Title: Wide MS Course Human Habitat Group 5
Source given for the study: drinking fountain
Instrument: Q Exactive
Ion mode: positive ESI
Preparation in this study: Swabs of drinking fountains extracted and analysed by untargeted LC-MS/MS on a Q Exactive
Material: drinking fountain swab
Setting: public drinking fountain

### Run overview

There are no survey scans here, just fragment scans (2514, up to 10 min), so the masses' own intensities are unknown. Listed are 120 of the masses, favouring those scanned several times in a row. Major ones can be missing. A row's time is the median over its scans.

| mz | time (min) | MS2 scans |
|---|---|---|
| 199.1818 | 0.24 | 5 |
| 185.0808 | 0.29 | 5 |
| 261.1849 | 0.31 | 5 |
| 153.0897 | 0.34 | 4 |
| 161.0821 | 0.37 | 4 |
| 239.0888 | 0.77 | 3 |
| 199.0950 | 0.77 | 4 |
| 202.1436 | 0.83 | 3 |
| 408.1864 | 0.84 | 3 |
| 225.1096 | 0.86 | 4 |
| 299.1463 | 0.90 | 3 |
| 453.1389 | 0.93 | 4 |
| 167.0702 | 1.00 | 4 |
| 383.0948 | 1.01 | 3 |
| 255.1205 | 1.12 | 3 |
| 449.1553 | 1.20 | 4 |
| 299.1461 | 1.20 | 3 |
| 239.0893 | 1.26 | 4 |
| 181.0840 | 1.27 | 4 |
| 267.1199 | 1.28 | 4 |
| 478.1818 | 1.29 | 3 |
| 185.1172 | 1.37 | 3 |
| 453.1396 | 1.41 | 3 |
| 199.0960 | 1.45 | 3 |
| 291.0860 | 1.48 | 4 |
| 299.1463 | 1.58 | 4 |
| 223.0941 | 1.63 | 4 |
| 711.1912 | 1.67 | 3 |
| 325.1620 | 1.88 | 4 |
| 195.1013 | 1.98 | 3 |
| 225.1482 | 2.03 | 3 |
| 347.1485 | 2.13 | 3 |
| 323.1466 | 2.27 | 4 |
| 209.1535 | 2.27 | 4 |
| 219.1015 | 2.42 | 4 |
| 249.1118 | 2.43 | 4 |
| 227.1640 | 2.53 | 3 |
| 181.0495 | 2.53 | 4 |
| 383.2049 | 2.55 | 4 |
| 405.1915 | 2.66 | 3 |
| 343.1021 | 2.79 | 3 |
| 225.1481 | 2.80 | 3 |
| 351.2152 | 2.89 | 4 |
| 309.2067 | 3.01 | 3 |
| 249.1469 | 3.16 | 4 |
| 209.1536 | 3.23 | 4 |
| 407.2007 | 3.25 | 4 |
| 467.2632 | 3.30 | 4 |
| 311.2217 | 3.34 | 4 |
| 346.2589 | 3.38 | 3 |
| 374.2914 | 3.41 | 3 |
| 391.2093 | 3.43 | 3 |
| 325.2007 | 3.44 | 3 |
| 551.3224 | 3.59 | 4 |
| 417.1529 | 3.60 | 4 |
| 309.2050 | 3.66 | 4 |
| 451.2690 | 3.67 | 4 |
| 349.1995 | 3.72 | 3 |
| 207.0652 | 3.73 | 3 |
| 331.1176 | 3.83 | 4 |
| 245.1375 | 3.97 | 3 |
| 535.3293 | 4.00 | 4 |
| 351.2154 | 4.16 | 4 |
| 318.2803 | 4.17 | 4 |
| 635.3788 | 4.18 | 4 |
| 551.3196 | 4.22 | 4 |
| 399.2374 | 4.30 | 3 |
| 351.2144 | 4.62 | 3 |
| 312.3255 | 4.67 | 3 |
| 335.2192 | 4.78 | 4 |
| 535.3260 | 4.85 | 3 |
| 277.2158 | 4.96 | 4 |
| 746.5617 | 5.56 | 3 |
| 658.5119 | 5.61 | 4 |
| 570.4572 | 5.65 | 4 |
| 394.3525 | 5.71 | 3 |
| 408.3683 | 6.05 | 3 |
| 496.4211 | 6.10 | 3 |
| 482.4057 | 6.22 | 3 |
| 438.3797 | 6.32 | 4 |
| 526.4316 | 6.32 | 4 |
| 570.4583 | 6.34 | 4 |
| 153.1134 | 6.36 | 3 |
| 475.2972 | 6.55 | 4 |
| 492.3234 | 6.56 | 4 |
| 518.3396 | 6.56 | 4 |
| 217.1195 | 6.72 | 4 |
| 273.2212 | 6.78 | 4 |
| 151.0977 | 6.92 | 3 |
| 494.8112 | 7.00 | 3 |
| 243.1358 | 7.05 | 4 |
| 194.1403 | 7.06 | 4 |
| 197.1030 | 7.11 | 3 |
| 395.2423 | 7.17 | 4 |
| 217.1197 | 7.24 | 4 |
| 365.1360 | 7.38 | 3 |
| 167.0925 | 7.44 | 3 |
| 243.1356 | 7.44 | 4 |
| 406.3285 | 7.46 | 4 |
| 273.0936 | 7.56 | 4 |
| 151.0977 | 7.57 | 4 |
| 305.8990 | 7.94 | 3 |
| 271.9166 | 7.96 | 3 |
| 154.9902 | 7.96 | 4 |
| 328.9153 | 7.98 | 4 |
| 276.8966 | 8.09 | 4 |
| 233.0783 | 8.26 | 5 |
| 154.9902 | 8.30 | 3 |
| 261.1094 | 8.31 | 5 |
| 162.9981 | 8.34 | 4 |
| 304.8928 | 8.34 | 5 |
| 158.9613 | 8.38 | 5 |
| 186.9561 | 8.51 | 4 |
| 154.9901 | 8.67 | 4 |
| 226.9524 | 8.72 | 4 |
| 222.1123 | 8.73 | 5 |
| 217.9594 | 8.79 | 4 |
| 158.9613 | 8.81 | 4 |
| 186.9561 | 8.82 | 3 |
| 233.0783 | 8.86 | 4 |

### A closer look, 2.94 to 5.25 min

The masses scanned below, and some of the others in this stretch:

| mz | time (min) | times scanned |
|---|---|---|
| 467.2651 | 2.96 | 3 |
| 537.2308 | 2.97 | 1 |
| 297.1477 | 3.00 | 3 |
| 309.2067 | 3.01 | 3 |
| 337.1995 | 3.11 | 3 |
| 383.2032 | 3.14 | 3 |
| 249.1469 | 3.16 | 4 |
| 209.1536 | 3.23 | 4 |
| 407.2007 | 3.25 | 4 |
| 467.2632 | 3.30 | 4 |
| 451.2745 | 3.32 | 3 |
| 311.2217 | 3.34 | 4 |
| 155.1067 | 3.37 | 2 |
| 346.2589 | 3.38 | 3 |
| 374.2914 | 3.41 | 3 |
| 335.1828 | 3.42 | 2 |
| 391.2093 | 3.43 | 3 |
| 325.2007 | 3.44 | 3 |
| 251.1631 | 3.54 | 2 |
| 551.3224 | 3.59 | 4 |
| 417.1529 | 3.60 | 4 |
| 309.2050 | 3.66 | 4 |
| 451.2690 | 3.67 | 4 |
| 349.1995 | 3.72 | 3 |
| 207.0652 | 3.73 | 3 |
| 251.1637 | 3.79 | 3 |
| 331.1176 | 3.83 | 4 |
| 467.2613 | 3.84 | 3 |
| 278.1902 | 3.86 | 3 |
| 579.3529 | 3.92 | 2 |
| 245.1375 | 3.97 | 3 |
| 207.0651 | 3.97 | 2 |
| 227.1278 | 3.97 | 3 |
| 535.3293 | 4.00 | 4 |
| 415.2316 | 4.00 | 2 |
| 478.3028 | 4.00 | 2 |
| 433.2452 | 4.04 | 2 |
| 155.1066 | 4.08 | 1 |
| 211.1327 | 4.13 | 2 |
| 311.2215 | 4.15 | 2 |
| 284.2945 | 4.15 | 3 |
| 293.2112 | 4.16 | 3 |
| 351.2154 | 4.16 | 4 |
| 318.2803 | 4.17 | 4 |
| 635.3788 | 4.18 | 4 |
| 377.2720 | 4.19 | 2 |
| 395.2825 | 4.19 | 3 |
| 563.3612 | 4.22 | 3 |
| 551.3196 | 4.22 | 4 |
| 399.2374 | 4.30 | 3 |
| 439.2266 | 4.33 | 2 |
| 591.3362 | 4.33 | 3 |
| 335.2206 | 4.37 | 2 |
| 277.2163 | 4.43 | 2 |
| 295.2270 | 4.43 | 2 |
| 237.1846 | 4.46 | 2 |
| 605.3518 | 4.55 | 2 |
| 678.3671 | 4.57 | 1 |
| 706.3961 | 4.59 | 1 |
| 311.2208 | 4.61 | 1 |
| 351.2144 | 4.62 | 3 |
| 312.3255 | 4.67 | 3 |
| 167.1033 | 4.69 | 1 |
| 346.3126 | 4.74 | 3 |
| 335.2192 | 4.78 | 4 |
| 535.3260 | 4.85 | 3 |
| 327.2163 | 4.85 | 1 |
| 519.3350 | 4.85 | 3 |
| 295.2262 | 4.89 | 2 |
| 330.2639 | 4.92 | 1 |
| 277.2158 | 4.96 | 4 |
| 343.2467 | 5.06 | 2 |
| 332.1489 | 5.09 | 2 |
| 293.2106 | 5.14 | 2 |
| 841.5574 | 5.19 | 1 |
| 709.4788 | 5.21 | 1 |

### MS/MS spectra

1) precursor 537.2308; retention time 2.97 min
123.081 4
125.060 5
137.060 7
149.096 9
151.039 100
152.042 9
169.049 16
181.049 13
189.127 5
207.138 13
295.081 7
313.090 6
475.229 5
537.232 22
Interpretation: C27H37O11+; most likely C27H36O11 as [M+H]+. No structure assigned. Class: Tannins.
Fragment ions:
  125.060 = C7H9O2+
  137.060 = C8H9O2+
  151.039 = C8H7O3+
  169.049 = C8H9O4+
  181.049 = C9H9O4+
  189.127 = C13H17O+
  207.138 = C13H19O2+
  295.081 = C14H15O7+
  537.232 = C27H37O11+ precursor

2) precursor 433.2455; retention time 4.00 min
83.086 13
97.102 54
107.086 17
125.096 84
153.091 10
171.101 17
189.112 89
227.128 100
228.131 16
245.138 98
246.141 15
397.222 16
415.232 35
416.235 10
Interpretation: Best ion formula, uncertain: C21H37O9+.
Fragment ions:
  83.086 = C6H11+
  97.102 = C7H13+
  107.086 = C8H11+
  153.091 = C9H13O2+
  171.101 = C9H15O3+
  189.112 = C9H17O4+
  227.128 = C12H19O4+
  245.138 = C12H21O5+
  397.222 = C21H33O7+
  415.232 = C21H35O8+

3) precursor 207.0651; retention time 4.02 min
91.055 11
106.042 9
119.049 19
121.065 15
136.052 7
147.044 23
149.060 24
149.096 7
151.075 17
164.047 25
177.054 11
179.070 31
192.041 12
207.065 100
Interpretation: The ion is C11H11O4+.
Fragment ions:
  91.055 = C7H7+
  106.042 = C7H6O+•
  119.049 = C8H7O+
  121.065 = C8H9O+
  136.052 = C8H8O2+•
  147.044 = C9H7O2+
  149.060 = C9H9O2+
  151.075 = C9H11O2+
  164.047 = C9H8O3+•
  177.054 = C10H9O3+
  179.070 = C10H11O3+
  192.041 = C10H8O4+•
  207.065 = C11H11O4+ precursor

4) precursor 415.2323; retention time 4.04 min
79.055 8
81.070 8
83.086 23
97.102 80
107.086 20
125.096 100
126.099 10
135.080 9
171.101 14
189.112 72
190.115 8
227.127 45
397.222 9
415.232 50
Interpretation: The ion is C21H35O8+.
Fragment ions:
  79.055 = C6H7+
  81.070 = C6H9+
  83.086 = C6H11+
  97.102 = C7H13+
  107.086 = C8H11+
  171.101 = C9H15O3+
  189.112 = C9H17O4+
  227.127 = C12H19O4+
  397.222 = C21H33O7+
  415.232 = C21H35O8+ precursor

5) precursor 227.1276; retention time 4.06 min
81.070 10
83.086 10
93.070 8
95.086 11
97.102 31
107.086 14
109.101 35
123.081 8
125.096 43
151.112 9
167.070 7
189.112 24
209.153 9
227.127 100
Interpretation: The ion is C12H19O4+. Possibly formed in the source.
Fragment ions:
  81.070 = C6H9+
  83.086 = C6H11+
  93.070 = C7H9+
  95.086 = C7H11+
  97.102 = C7H13+
  107.086 = C8H11+
  109.101 = C8H13+
  151.112 = C10H15O+
  167.070 = C9H11O3+
  189.112 = C9H17O4+
  227.127 = C12H19O4+ precursor

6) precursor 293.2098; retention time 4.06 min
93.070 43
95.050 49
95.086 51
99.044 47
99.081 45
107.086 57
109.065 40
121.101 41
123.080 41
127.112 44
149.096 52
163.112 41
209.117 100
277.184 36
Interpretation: Low-mass fragments fit 163.112 C11H15O+, 127.112 C8H15O+, 109.065 C7H9O+, 107.086 C8H11+, 99.081 C6H11O+, 99.044 C5H7O2+, 95.086 C7H11+, 95.050 C6H7O+, 93.070 C7H9+. Ranked ion formulas (unconfirmed): C18H29O3+ 0.38.

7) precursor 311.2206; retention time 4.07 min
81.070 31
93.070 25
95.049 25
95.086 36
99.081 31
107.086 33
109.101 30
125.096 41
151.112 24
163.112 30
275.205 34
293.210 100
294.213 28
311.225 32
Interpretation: The ion is C18H31O4+.
Fragment ions:
  81.070 = C6H9+
  93.070 = C7H9+
  95.049 = C6H7O+
  95.086 = C7H11+
  99.081 = C6H11O+
  107.086 = C8H11+
  109.101 = C8H13+
  151.112 = C10H15O+
  163.112 = C11H15O+
  293.210 = C18H29O3+
  311.225 = C18H31O4+ precursor

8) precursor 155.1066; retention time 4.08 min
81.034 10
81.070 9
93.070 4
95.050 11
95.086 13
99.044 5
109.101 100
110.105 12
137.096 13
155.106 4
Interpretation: The ion is C9H15O2+.
Fragment ions:
  81.034 = C5H5O+
  81.070 = C6H9+
  93.070 = C7H9+
  95.050 = C6H7O+
  95.086 = C7H11+
  99.044 = C5H7O2+
  109.101 = C8H13+
  137.096 = C9H13O+
  155.106 = C9H15O2+ precursor

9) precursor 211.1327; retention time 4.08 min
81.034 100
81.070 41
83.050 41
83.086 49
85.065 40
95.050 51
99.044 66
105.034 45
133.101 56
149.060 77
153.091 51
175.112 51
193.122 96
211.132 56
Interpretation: C12H19O3+; most likely C12H18O3 as [M+H]+. No structure assigned.
Fragment ions:
  81.034 = C5H5O+
  81.070 = C6H9+
  83.050 = C5H7O+
  83.086 = C6H11+
  85.065 = C5H9O+
  95.050 = C6H7O+
  99.044 = C5H7O2+
  105.034 = C7H5O+
  133.101 = C10H13+
  149.060 = C9H9O2+
  153.091 = C9H13O2+
  175.112 = C12H15O+
  193.122 = C12H17O2+
  211.132 = C12H19O3+ precursor

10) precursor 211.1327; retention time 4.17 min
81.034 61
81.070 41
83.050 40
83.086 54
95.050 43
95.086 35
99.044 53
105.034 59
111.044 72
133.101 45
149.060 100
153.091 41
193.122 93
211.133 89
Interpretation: The ion is C12H19O3+.
Fragment ions:
  81.034 = C5H5O+
  81.070 = C6H9+
  83.050 = C5H7O+
  83.086 = C6H11+
  95.050 = C6H7O+
  95.086 = C7H11+
  99.044 = C5H7O2+
  105.034 = C7H5O+
  111.044 = C6H7O2+
  133.101 = C10H13+
  149.060 = C9H9O2+
  153.091 = C9H13O2+
  193.122 = C12H17O2+
  211.133 = C12H19O3+ precursor

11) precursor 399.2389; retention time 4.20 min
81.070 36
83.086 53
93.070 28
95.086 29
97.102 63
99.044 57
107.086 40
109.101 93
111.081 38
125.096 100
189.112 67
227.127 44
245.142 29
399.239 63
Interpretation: The ion is C21H35O7+.
Fragment ions:
  81.070 = C6H9+
  83.086 = C6H11+
  93.070 = C7H9+
  95.086 = C7H11+
  97.102 = C7H13+
  99.044 = C5H7O2+
  107.086 = C8H11+
  109.101 = C8H13+
  111.081 = C7H11O+
  189.112 = C9H17O4+
  227.127 = C12H19O4+
  399.239 = C21H35O7+ precursor

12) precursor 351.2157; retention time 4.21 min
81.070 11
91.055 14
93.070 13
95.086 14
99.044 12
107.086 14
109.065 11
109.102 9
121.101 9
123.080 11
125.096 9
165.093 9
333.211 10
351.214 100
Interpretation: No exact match. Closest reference: FA 18:3;O2 ([M+H-H2O]+ 293.2111), shifted by +58.0055 (+C2H2O2). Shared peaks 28, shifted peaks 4. That gives C20H31O5+. The formula is firmer than the structure.
Fragment ions:
  81.070 = C6H9+
  91.055 = C7H7+
  93.070 = C7H9+
  95.086 = C7H11+
  107.086 = C8H11+
  109.065 = C7H9O+
  109.102 = C8H13+
  351.214 = C20H31O5+ precursor

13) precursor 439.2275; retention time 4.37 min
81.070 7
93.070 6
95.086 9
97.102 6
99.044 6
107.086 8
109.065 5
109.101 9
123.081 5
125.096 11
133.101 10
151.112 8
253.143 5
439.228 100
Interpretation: Formula only (level 4): C20H31FN6O2S, [M+H]+.
Fragment ions:
  81.070 = C6H9+
  95.086 = C7H11+
  97.102 = C7H13+
  99.044 = C5H7O2+
  109.101 = C8H13+
  133.101 = C10H13+
  151.112 = C10H15O+
  253.143 = C15H22FS+
  439.228 = C20H32FN6O2S+ precursor

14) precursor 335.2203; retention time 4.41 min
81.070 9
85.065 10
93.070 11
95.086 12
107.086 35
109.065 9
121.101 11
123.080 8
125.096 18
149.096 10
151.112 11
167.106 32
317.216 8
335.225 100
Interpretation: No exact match. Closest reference: FA 18:3;O2 ([M+H-H2O]+ 293.2111), shifted by +42.0106 (+C2H2O). 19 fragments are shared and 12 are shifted. That gives C20H31O4+. The link is tentative.
Fragment ions:
  81.070 = C6H9+
  85.065 = C5H9O+
  93.070 = C7H9+
  95.086 = C7H11+
  107.086 = C8H11+
  109.065 = C7H9O+
  151.112 = C10H15O+
  167.106 = C10H15O2+
  335.225 = C20H31O4+ precursor

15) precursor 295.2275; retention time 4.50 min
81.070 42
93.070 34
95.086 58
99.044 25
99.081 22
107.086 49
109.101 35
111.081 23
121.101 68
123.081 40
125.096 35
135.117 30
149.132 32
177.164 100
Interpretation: The ion is C18H31O3+.
Fragment ions:
  81.070 = C6H9+
  93.070 = C7H9+
  95.086 = C7H11+
  99.044 = C5H7O2+
  99.081 = C6H11O+
  107.086 = C8H11+
  109.101 = C8H13+
  111.081 = C7H11O+
  135.117 = C10H15+
  149.132 = C11H17+
  177.164 = C13H21+

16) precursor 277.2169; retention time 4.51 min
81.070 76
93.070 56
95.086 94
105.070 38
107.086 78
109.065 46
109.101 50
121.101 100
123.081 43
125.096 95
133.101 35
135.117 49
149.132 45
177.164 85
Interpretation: The ion is C18H29O2+.
Fragment ions:
  81.070 = C6H9+
  93.070 = C7H9+
  95.086 = C7H11+
  105.070 = C8H9+
  107.086 = C8H11+
  109.065 = C7H9O+
  109.101 = C8H13+
  133.101 = C10H13+
  135.117 = C10H15+
  149.132 = C11H17+
  177.164 = C13H21+

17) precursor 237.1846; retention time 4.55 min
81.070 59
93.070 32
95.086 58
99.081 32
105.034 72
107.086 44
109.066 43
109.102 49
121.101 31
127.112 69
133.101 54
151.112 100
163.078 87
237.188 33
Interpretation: C15H25O2+; most likely C15H24O2 as [M+H]+. No structure assigned.
Structure candidates for C15H24O2 [M+H]+, most likely first:
  Geranyl tiglate, CC=C(C)C(=O)OCC=C(C)CCC=C(C)C 0.39
  3,7-dimethylocta-2,4,6-trienyl 3-methylbutanoate, CC(C)=CC=CC(C)=CCOC(=O)CC(C)C 0.04
  something else 0.57
Fragment ions:
  81.070 = C6H9+
  93.070 = C7H9+
  95.086 = C7H11+
  99.081 = C6H11O+
  105.034 = C7H5O+
  107.086 = C8H11+
  109.102 = C8H13+
  127.112 = C8H15O+
  133.101 = C10H13+
  151.112 = C10H15O+

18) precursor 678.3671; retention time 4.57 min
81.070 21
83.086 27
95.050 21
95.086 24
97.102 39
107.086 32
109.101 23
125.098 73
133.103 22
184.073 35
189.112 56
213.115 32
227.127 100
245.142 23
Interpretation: Low-mass fragments fit 109.101 C8H13+, 107.086 C8H11+, 97.102 C7H13+, 95.086 C7H11+, 95.050 C6H7O+, 83.086 C6H11+, 81.070 C6H9+.

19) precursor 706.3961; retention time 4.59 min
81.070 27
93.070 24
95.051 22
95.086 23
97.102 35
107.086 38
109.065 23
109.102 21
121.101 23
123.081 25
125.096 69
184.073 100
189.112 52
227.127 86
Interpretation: Low-mass fragments fit 109.102 C8H13+, 109.065 C7H9O+, 107.086 C8H11+, 97.102 C7H13+, 95.086 C7H11+, 93.070 C7H9+, 81.070 C6H9+. Ranked ion formulas (unconfirmed): C41H56NO9+ 0.10.

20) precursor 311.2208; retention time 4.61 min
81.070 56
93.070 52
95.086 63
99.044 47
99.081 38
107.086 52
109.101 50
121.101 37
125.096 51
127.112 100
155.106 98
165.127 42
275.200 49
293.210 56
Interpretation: The ion is C18H31O4+.
Fragment ions:
  81.070 = C6H9+
  93.070 = C7H9+
  95.086 = C7H11+
  99.044 = C5H7O2+
  99.081 = C6H11O+
  107.086 = C8H11+
  109.101 = C8H13+
  127.112 = C8H15O+
  155.106 = C9H15O2+
  165.127 = C11H17O+
  275.200 = C18H27O2+

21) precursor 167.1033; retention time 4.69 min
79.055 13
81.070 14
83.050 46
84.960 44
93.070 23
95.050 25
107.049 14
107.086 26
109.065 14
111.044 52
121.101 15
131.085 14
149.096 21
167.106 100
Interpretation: No annotation.

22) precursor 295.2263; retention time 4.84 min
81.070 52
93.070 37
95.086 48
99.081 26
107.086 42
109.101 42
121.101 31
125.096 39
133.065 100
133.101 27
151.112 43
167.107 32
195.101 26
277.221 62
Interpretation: C18H31O3+; most likely C18H30O3 as [M+H]+. No structure assigned.
Fragment ions:
  81.070 = C6H9+
  93.070 = C7H9+
  95.086 = C7H11+
  99.081 = C6H11O+
  107.086 = C8H11+
  109.101 = C8H13+
  133.065 = C9H9O+
  133.101 = C10H13+
  151.112 = C10H15O+
  167.107 = C10H15O2+
  195.101 = C11H15O3+

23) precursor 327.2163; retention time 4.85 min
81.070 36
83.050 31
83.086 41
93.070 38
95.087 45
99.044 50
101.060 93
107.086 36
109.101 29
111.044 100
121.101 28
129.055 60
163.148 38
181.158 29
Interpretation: The ion is C18H31O5+. Another ion of the same compound would help confirm this.
Fragment ions:
  81.070 = C6H9+
  83.050 = C5H7O+
  83.086 = C6H11+
  93.070 = C7H9+
  99.044 = C5H7O2+
  101.060 = C5H9O2+
  107.086 = C8H11+
  109.101 = C8H13+
  111.044 = C6H7O2+
  129.055 = C6H9O3+
  163.148 = C12H19+
  181.158 = C12H21O+

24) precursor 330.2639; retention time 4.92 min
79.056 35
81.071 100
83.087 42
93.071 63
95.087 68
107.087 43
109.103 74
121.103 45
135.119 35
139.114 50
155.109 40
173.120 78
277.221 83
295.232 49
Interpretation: The ion is C18H36NO4+. A better scan would help confirm this. Some main peaks are unassigned, so the spectrum may be mixed.

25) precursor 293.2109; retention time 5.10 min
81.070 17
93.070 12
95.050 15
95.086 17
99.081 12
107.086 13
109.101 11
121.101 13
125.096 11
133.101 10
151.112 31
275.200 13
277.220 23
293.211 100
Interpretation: The ion is C18H29O3+.
Fragment ions:
  81.070 = C6H9+
  93.070 = C7H9+
  95.050 = C6H7O+
  95.086 = C7H11+
  99.081 = C6H11O+
  107.086 = C8H11+
  109.101 = C8H13+
  133.101 = C10H13+
  151.112 = C10H15O+
  275.200 = C18H27O2+
  293.211 = C18H29O3+ precursor

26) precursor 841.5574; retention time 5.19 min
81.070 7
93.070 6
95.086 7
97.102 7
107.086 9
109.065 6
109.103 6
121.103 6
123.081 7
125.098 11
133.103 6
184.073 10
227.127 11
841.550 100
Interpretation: Low-mass fragments fit 109.065 C7H9O+, 107.086 C8H11+, 97.102 C7H13+, 95.086 C7H11+, 93.070 C7H9+, 81.070 C6H9+.

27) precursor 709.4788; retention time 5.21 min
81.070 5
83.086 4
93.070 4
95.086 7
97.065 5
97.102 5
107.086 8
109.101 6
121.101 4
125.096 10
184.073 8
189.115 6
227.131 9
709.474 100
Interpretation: Low-mass fragments fit 109.101 C8H13+, 107.086 C8H11+, 97.102 C7H13+, 97.065 C6H9O+, 95.086 C7H11+, 93.070 C7H9+, 83.086 C6H11+, 81.070 C6H9+.

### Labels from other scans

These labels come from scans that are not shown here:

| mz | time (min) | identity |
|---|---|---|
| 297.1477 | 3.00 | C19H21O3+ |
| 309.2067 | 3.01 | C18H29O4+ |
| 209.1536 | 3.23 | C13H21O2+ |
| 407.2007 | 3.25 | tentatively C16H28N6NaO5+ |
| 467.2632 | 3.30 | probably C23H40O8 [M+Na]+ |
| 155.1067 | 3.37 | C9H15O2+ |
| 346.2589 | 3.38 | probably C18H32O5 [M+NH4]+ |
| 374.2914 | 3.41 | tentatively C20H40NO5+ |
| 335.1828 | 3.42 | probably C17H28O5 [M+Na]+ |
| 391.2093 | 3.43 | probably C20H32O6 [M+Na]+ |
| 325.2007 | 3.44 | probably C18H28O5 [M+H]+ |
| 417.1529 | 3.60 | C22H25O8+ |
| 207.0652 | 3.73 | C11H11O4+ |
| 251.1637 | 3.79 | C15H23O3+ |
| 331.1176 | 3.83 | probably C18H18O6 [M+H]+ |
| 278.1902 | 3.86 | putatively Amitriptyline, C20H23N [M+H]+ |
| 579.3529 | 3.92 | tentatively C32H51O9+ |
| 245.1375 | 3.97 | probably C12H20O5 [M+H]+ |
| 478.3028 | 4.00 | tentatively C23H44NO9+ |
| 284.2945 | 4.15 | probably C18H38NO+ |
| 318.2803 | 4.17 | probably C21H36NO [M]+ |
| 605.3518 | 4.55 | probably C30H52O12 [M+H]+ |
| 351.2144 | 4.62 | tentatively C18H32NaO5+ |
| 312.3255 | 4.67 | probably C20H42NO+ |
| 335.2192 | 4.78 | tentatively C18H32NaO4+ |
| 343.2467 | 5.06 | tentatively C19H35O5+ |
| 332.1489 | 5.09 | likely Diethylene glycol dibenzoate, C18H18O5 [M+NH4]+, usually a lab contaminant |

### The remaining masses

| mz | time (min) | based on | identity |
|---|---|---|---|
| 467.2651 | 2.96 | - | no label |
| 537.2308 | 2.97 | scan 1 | probably C27H36O11 [M+H]+ |
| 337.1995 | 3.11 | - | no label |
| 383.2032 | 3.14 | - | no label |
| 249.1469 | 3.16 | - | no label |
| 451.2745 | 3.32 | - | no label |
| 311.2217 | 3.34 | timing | probably [M+H-H2O]+ of the molecule that gives 346.2589 (C18H32O5) |
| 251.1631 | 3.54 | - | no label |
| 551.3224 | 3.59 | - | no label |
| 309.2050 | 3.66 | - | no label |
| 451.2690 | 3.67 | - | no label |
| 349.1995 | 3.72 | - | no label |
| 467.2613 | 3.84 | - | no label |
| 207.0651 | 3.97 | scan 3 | C11H11O4+ |
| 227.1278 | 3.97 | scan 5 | C12H19O4+ |
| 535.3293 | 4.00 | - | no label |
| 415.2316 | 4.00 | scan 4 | C21H35O8+ |
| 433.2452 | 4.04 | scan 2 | tentatively C21H37O9+ |
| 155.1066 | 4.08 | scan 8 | C9H15O2+ |
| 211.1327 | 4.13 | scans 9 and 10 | probably C12H18O3 [M+H]+ |
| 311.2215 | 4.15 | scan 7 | C18H31O4+ |
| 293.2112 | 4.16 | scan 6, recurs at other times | no label (perhaps background, or a peak's tail) |
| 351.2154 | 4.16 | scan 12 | C20H31O5+ |
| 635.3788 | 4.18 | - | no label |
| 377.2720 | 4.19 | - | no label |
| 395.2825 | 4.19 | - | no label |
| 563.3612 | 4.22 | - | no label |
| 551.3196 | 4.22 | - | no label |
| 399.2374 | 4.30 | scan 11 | C21H35O7+ |
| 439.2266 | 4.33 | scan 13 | probably C20H31FN6O2S [M+H]+ |
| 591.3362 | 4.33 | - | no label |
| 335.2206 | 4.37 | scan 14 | C20H31O4+ |
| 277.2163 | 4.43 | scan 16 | C18H29O2+ |
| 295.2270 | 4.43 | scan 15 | C18H31O3+ |
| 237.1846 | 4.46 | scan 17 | probably C15H24O2 [M+H]+ |
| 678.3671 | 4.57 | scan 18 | no label |
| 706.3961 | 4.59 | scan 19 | no label |
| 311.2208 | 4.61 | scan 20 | C18H31O4+ |
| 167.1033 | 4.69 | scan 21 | no label |
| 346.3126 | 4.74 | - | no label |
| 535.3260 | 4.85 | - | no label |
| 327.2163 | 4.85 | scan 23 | probably C18H31O5+ |
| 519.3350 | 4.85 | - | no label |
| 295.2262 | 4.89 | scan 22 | probably C18H30O3 [M+H]+ |
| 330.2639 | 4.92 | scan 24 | probably C18H36NO4+ (the spectrum may be mixed) |
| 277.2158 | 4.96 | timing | probably [M+H-H2O]+ of the molecule that gives 295.2262 (C18H30O3) |
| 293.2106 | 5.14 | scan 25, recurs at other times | C18H29O3+ (perhaps background, or a peak's tail) |
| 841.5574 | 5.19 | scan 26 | no label |
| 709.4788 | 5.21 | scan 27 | no label |

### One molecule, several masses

- At 3.38 min, 2 masses probably come from one molecule, C18H32O5: 346.2589 [M+NH4]+ and 311.2217 [M+H-H2O]+.
- At 4.89 min, 2 masses probably come from one molecule, C18H30O3: 295.2262 [M+H]+ and 277.2158 [M+H-H2O]+.